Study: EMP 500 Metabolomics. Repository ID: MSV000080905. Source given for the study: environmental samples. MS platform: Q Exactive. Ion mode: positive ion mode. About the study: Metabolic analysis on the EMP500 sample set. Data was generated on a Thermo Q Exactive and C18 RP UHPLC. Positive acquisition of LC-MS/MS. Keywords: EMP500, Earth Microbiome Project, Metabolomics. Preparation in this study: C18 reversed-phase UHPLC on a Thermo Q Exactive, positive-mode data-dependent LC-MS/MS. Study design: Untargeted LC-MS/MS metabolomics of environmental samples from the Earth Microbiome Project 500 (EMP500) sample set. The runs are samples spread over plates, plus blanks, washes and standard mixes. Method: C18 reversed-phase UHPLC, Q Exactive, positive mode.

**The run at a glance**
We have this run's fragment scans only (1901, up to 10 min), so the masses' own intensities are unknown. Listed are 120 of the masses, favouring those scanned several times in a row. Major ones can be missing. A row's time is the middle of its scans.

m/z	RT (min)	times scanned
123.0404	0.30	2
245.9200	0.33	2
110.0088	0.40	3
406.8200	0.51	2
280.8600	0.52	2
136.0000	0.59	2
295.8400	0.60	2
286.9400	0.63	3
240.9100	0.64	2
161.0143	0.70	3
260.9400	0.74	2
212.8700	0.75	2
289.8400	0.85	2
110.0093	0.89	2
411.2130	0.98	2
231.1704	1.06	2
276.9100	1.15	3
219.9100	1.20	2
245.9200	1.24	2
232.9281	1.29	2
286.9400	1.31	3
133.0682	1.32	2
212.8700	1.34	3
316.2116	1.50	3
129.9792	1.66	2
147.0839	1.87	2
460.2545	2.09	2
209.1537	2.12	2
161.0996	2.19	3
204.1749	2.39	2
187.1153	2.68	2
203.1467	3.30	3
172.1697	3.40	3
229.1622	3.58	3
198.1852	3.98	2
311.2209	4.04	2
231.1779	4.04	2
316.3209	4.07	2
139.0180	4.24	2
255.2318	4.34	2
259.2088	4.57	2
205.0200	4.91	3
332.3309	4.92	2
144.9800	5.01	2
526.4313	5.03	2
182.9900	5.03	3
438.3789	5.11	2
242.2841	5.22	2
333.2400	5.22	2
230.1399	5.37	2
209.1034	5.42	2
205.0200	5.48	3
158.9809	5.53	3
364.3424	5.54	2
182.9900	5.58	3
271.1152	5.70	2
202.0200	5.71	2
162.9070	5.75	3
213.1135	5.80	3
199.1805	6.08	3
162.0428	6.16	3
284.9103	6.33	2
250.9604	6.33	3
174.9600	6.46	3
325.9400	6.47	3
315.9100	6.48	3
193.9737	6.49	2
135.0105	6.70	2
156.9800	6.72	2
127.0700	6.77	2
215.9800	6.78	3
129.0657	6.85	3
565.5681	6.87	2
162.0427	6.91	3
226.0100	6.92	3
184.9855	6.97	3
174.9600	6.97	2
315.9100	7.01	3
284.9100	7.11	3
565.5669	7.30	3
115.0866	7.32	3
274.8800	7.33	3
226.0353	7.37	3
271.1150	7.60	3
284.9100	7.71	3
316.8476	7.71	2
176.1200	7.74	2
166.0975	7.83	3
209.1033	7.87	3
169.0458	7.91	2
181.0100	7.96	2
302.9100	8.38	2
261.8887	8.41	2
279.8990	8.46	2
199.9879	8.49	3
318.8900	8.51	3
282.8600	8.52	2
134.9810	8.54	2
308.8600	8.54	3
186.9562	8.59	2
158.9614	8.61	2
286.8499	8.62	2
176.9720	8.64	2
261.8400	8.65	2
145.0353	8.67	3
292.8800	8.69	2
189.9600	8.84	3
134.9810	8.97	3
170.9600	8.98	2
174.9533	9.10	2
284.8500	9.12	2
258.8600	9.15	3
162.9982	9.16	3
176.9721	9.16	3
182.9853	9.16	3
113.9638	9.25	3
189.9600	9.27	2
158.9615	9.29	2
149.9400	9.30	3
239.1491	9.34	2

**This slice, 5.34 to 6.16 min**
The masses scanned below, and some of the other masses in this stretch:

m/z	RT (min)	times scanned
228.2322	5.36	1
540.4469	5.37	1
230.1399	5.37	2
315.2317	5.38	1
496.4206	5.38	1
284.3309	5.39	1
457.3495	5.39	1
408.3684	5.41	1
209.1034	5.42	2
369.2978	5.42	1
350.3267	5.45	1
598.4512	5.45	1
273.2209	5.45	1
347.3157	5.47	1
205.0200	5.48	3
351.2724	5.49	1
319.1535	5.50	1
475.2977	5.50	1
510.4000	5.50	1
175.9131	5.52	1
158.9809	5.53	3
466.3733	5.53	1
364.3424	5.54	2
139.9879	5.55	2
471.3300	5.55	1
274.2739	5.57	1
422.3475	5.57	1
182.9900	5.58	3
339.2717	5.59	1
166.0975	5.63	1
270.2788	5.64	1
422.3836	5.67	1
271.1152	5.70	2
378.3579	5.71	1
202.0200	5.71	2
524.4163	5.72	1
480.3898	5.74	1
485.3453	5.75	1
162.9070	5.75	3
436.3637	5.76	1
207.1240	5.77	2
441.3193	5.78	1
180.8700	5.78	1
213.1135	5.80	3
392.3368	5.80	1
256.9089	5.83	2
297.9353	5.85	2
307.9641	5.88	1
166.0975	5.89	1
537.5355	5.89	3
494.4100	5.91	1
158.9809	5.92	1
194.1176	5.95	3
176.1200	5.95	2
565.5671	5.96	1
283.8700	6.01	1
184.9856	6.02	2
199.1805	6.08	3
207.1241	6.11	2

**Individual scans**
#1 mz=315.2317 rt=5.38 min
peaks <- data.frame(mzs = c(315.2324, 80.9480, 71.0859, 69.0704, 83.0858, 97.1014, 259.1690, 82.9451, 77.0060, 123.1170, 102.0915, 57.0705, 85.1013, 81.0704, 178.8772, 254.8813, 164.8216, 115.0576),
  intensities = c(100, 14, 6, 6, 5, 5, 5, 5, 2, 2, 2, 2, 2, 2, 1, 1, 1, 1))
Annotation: Ion formula C21H31O2+; adduct and structure open.
Chance of each structure for C21H30O2 [M+H]+:
  delta9-Tetrahydrocannabinol, CCCCCc1cc(O)c2c(c1)OC(C)(C)C1CCC(C)=CC21: 0.14
  none of these: 0.86
Peaks:
  57.0705 = C4H9+
  69.0704 = C5H9+
  71.0859 = C5H11+
  81.0704 = C6H9+
  83.0858 = C6H11+
  85.1013 = C6H13+
  97.1014 = C7H13+
  123.1170 = C9H15+
  259.1690 = C17H23O2+ (loss of C4H8)
  315.2324 = C21H31O2+ (precursor)

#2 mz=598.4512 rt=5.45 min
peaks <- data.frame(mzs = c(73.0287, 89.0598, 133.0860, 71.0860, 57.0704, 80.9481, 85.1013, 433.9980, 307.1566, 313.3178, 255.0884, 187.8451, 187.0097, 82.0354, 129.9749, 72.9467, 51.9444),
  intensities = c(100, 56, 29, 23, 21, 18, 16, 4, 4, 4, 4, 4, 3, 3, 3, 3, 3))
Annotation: Ion formula probably C30H64NO10+.
Chance of each structure for C30H60O10 [M+NH4]+:
  CCCCCCCCCCCCCC(=O)OCCOCCOCCOCCOCCOCCOCCOCCO: 0.16
  CCCCCCCCCCCCOCCOCCOCCOCCOCCOCCOCCOCCOC(C)=O: 0.03
  none of these: 0.81
Peaks:
  57.0704 = C4H9+
  71.0860 = C5H11+
  73.0287 = C3H5O2+
  85.1013 = C6H13+
  89.0598 = C4H9O2+
  133.0860 = C6H13O3+

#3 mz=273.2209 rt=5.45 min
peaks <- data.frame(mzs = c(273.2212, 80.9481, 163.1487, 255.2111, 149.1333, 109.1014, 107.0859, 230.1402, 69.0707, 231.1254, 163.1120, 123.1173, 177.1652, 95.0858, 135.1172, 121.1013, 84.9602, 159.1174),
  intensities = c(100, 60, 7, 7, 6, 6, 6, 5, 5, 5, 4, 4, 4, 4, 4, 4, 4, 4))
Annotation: Ion formula probably C19H29O+.

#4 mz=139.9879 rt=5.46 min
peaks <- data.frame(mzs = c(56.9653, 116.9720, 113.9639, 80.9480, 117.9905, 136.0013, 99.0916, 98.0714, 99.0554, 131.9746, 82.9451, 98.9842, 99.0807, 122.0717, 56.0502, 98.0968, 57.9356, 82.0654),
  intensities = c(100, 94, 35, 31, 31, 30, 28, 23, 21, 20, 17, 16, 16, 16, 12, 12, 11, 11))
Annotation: Likely inorganic or metal-containing ion. This scan alone may not settle the call.

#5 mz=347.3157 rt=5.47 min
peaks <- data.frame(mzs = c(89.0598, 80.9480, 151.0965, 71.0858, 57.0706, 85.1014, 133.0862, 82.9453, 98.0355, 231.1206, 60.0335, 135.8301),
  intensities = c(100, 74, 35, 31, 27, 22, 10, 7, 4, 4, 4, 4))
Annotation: [M+H]+ of C20H42O4; a weak lead is 2-[2-(2-tetradecoxyethoxy)ethoxy]ethanol, CCCCCCCCCCCCCCOCCOCCOCCO or something close to it. Likely class: Organooxygen compounds.
Peaks:
  57.0706 = C4H9+
  71.0858 = C5H11+
  85.1014 = C6H13+
  151.0965 = C6H15O4+

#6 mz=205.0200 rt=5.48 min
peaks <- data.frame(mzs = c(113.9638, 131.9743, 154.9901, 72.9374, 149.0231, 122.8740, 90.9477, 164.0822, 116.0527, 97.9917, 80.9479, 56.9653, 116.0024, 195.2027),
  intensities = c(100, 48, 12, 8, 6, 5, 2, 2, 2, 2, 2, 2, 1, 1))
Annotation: Likely inorganic or metal-containing ion.

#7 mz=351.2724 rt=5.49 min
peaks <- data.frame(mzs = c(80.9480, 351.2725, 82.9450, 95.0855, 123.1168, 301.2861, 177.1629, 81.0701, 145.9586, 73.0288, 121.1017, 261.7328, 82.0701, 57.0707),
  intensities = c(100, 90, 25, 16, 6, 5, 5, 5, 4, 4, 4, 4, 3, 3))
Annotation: By mass alone: 123.1168 C9H15+, 95.0855 C7H11+.

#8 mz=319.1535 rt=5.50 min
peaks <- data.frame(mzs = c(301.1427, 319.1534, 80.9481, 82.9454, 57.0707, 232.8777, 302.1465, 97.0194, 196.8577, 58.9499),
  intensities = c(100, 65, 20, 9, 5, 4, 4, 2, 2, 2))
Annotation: Ion formula probably C18H23O5+.
Peaks:
  57.0707 = C4H9+
  301.1427 = C18H21O4+ (loss of H2O)
  319.1534 = C18H23O5+ (precursor)

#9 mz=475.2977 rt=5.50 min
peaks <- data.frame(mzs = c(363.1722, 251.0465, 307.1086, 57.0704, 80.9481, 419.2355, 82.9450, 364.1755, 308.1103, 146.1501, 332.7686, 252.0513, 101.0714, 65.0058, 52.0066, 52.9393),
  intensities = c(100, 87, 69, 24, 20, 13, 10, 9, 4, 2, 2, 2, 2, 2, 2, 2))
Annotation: Tentatively bis(2,4-ditert-butylphenyl) hydrogen phosphate, CC(C)(C)c1ccc(OP(=O)(O)Oc2ccc(C(C)(C)C)cc2C(C)(C)C)c(C(C)(C)C)c1 (C28H43O4P, [M+H]+). Likely class: Organic phosphoric acids and derivatives.
Chance of each structure for C28H43O4P [M+H]+:
  bis(2,4-ditert-butylphenyl) hydrogen phosphate, CC(C)(C)c1ccc(OP(=O)(O)Oc2ccc(C(C)(C)C)cc2C(C)(C)C)c(C(C)(C)C)c1: 0.57
  none of these: 0.43
Peaks:
  57.0704 = C4H9+
  251.0465 = C12H12O4P+
  307.1086 = C16H20O4P+
  363.1722 = C20H28O4P+
  419.2355 = C24H36O4P+ (loss of C4H8)

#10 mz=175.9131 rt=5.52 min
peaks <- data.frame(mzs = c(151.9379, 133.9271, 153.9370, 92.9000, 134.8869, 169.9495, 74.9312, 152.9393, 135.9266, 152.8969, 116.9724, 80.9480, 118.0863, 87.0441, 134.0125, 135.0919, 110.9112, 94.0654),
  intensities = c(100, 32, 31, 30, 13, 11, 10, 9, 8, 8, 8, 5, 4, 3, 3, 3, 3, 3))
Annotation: Likely inorganic or metal-containing ion.

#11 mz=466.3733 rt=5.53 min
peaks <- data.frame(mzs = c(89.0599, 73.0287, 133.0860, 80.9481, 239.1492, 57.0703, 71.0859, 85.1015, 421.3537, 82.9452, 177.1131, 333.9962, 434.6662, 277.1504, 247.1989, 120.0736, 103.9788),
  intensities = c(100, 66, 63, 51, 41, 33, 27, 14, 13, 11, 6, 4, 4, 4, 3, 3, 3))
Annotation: C24H52NO7+; most likely C24H48O7 as [M+NH4]+. No structure assigned. Likely class: Carboxylic acids and derivatives.
Chance of each structure for C24H48O7 [M+NH4]+:
  CCCCCCCCCCCCCC(=O)OCCOCCOCCOCCOCCO: 0.07
  CCCCCCCCCCCCCOCCOCCOCCOCCOCCOC=O (in silico): 0.07
  CCCCCCCCCCCCOCCOCCOCCOCCOCCOC(C)=O: 0.04
  none of these: 0.82
Peaks:
  57.0703 = C4H9+
  71.0859 = C5H11+
  73.0287 = C3H5O2+
  85.1015 = C6H13+
  239.1492 = C10H23O6+
  421.3537 = C23H49O6+ (loss of CH3NO)

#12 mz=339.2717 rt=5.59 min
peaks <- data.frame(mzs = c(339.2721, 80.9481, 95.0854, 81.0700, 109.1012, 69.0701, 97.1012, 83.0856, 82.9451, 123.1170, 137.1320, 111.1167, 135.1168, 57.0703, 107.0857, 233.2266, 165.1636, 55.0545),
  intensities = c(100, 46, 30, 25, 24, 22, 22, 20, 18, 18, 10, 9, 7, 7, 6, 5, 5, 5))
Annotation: By mass alone: 165.1636 C12H21+, 137.1320 C10H17+, 135.1168 C10H15+, 123.1170 C9H15+, 111.1167 C8H15+, 109.1012 C8H13+, 107.0857 C8H11+, 97.1012 C7H13+, 95.0854 C7H11+, 83.0856 C6H11+, 81.0700 C6H9+, 69.0701 C5H9+, 57.0703 C4H9+, 55.0545 C4H7+.

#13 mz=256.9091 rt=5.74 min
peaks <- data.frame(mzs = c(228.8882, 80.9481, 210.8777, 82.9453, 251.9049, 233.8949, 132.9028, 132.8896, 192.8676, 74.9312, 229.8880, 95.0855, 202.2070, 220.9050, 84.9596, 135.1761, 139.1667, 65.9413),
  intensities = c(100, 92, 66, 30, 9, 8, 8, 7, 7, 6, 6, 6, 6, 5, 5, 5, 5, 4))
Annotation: Likely inorganic or metal-containing ion.

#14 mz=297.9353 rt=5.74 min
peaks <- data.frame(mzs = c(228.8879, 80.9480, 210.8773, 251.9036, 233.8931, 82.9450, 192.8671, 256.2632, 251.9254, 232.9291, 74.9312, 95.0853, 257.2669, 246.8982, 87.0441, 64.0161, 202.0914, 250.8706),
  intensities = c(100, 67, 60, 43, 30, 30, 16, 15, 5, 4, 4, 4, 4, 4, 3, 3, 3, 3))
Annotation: Likely inorganic or metal-containing ion.

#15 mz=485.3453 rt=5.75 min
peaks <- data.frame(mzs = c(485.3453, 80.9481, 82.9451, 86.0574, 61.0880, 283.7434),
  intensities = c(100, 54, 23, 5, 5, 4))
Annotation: Ion formula C25H50NaO7+; adduct and structure open. This ion alone may not settle the call.

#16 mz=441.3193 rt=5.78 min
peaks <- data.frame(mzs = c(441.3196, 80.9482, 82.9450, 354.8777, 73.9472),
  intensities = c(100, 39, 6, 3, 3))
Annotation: Ion formula C23H46NaO6+; adduct and structure open. This ion alone may not settle the call.

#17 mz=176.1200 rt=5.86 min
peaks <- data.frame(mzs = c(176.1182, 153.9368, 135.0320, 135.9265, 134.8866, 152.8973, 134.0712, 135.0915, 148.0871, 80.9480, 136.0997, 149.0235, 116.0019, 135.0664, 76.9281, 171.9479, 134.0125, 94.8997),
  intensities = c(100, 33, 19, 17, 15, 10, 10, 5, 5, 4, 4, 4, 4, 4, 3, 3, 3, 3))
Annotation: By mass alone: 135.0915 C8H11N2+, 134.0712 C7H8N3+.

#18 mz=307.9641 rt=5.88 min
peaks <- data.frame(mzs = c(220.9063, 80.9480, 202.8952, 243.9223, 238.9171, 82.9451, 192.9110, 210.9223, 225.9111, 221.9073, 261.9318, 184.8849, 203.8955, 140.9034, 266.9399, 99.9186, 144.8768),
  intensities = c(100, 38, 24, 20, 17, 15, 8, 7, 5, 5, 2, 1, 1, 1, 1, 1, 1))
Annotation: Likely inorganic or metal-containing ion.

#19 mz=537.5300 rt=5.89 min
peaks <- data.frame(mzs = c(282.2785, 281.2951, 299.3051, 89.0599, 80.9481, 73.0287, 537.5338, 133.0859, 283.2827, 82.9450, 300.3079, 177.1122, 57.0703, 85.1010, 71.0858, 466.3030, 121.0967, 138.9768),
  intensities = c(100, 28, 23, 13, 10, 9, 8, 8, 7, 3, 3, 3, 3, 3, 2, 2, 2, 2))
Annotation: By mass alone: 89.0599 C4H9O2+, 73.0287 C3H5O2+.

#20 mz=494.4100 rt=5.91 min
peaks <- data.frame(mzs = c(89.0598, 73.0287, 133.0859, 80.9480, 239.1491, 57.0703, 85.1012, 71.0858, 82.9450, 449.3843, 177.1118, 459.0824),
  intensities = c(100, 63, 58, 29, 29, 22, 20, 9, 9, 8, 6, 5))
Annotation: By mass alone: 89.0598 C4H9O2+, 85.1012 C6H13+, 73.0287 C3H5O2+, 71.0858 C5H11+, 57.0703 C4H9+. Often a marker: 89.0598 (polyethylene glycol unit); isomers are possible.

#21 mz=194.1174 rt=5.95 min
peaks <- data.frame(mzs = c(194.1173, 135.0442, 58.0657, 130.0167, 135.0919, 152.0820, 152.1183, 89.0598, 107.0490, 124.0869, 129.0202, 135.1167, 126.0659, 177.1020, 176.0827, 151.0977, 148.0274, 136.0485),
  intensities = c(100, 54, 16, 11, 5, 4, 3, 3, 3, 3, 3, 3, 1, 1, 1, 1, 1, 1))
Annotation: C11H16NO2+; most likely C11H15NO2 as [M+H]+. No structure assigned. This scan alone may not settle the call.
Chance of each structure for C11H15NO2 [M+H]+:
  Butyl 4-aminobenzoate, CCCCOC(=O)c1ccc(N)cc1: 0.21
  CNC(C)Cc1cccc(C(=O)O)c1 (in silico): 0.03
  1,3-Benzodioxolylbutanamine, CCC(N)Cc1ccc2c(c1)OCO2: 0.03
  none of these: 0.73
Peaks:
  58.0657 = C3H8N+
  107.0490 = C7H7O+ (loss of C4H9NO)
  135.0442 = C8H7O2+ (loss of C3H9N)
  135.1167 = C10H15+ (loss of CHNO2)
  194.1173 = C11H16NO2+ (precursor)

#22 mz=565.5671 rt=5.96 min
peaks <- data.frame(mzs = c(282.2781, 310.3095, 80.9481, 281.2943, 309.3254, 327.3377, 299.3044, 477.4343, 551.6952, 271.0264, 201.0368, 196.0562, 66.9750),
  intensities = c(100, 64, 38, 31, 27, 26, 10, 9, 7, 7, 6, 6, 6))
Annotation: [M+H]+ of C36H72N2O2; a weak lead is N-[2-(hexadecanoylamino)ethyl]octadecanamide, CCCCCCCCCCCCCCCCCC(=O)NCCNC(=O)CCCCCCCCCCCCCCC or something close to it.
Chance of each structure for C36H72N2O2 [M+H]+:
  N-[2-(hexadecanoylamino)ethyl]octadecanamide, CCCCCCCCCCCCCCCCCC(=O)NCCNC(=O)CCCCCCCCCCCCCCC: 0.37
  none of these: 0.63
Peaks:
  281.2943 = C18H37N2+
  282.2781 = C18H36NO+
  299.3044 = C18H39N2O+
  309.3254 = C20H41N2+
  310.3095 = C20H40NO+
  327.3377 = C20H43N2O+

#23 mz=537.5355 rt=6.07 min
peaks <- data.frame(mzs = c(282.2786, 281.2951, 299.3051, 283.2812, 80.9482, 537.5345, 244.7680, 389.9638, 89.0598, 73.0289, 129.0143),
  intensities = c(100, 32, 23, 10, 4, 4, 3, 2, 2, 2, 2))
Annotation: [M+H]+ of C34H68N2O2; a weak lead is N-[2-(hexadecanoylamino)ethyl]hexadecanamide, CCCCCCCCCCCCCCCC(=O)NCCNC(=O)CCCCCCCCCCCCCCC or something close to it. Likely class: Fatty Acyls.
Peaks:
  281.2951 = C18H37N2+
  282.2786 = C18H36NO+
  299.3051 = C18H39N2O+
  537.5345 = C34H69N2O2+ (precursor)

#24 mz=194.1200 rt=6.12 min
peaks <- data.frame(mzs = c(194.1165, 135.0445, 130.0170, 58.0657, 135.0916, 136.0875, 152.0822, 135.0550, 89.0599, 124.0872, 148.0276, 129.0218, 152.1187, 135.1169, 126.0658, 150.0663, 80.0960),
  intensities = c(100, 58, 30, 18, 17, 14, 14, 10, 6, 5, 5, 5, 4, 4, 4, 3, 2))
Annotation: By mass alone: 89.0599 C4H9O2+, 58.0657 C3H8N+.

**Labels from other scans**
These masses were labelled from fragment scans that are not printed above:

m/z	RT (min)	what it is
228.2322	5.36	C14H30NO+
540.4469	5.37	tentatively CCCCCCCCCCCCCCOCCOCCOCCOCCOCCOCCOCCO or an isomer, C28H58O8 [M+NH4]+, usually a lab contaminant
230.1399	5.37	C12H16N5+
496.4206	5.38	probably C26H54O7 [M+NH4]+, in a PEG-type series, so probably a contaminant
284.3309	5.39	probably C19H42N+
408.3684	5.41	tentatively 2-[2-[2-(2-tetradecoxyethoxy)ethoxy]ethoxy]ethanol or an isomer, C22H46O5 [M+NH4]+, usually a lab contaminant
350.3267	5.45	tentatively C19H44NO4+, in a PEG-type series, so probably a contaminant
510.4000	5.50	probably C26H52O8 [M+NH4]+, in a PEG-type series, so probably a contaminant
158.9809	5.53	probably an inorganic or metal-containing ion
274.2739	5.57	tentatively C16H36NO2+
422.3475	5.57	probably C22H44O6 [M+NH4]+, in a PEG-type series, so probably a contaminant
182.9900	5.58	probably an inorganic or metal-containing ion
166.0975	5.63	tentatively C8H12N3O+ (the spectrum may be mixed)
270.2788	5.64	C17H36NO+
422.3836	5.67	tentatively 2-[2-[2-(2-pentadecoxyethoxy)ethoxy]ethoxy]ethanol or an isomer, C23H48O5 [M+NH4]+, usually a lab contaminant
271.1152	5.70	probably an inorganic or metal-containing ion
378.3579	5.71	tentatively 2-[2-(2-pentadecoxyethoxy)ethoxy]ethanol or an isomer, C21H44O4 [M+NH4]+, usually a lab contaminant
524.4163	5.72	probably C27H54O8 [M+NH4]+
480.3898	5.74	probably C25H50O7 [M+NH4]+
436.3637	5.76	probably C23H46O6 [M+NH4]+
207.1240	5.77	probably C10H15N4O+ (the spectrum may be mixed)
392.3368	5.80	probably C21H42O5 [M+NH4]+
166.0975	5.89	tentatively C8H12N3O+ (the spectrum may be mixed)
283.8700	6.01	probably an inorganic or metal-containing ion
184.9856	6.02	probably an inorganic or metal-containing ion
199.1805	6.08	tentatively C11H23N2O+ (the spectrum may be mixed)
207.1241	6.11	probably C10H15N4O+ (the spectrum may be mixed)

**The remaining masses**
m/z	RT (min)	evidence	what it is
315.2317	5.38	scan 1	C21H31O2+
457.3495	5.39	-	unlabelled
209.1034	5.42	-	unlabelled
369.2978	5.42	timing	probably [M+Na]+ of the molecule that gives 347.3157 (tentatively 2-[2-(2-tetradecoxyethoxy)ethoxy]ethanol or an isomer), usually a lab contaminant
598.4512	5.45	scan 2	tentatively C30H64NO10+, in a PEG-type series, so probably a contaminant
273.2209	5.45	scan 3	tentatively C19H29O+
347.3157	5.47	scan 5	tentatively 2-[2-(2-tetradecoxyethoxy)ethoxy]ethanol or an isomer, C20H42O4 [M+H]+, usually a lab contaminant
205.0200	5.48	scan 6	probably an inorganic or metal-containing ion
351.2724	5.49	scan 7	unlabelled
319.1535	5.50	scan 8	tentatively C18H23O5+
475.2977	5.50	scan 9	tentatively bis(2,4-ditert-butylphenyl) hydrogen phosphate, C28H43O4P [M+H]+, usually a lab contaminant
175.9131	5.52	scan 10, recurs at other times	probably an inorganic or metal-containing ion (perhaps background, or a peak's tail)
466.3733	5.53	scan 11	probably C24H48O7 [M+NH4]+, in a PEG-type series, so probably a contaminant
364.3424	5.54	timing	probably [M+NH4]+ of the molecule that gives 347.3157 (tentatively 2-[2-(2-tetradecoxyethoxy)ethoxy]ethanol or an isomer), usually a lab contaminant
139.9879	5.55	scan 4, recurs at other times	probably an inorganic or metal-containing ion (perhaps background, or a peak's tail)
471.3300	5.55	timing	probably [M+Na]+ of the molecule that gives 466.3733 (C24H48O7), in a PEG-type series, so probably a contaminant
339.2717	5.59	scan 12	unlabelled
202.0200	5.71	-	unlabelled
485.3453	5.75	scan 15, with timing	probably [M+Na]+ of the molecule that gives 480.3898 (C25H50O7)
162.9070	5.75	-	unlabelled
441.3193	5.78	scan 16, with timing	probably [M+Na]+ of the molecule that gives 436.3637 (C23H46O6)
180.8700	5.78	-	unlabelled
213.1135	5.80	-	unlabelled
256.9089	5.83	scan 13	probably an inorganic or metal-containing ion
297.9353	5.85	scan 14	probably an inorganic or metal-containing ion
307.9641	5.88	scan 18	probably an inorganic or metal-containing ion
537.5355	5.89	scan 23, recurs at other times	tentatively N-[2-(hexadecanoylamino)ethyl]hexadecanamide or an isomer, C34H68N2O2 [M+H]+, usually a lab contaminant (perhaps background, or a peak's tail)
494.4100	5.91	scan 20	unlabelled
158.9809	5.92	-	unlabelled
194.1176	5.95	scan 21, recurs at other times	probably C11H15NO2 [M+H]+ (perhaps background, or a peak's tail)
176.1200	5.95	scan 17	unlabelled
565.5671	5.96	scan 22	tentatively N-[2-(hexadecanoylamino)ethyl]octadecanamide or an isomer, C36H72N2O2 [M+H]+, usually a lab contaminant

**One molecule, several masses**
- At 5.47 min, 3 masses probably come from one molecule, tentatively 2-[2-(2-tetradecoxyethoxy)ethoxy]ethanol or an isomer (C20H42O4), usually a lab contaminant: 347.3157 [M+H]+, 369.2978 [M+Na]+ and 364.3424 [M+NH4]+.
- At 5.53 min, 2 masses probably come from one molecule, C24H48O7, in a PEG-type series, so probably a contaminant: 466.3733 [M+NH4]+ and 471.3300 [M+Na]+.
- At 5.74 min, 2 masses probably come from one molecule, C25H50O7: 480.3898 [M+NH4]+ and 485.3453 [M+Na]+.
- At 5.76 min, 2 masses probably come from one molecule, C23H46O6: 436.3637 [M+NH4]+ and 441.3193 [M+Na]+.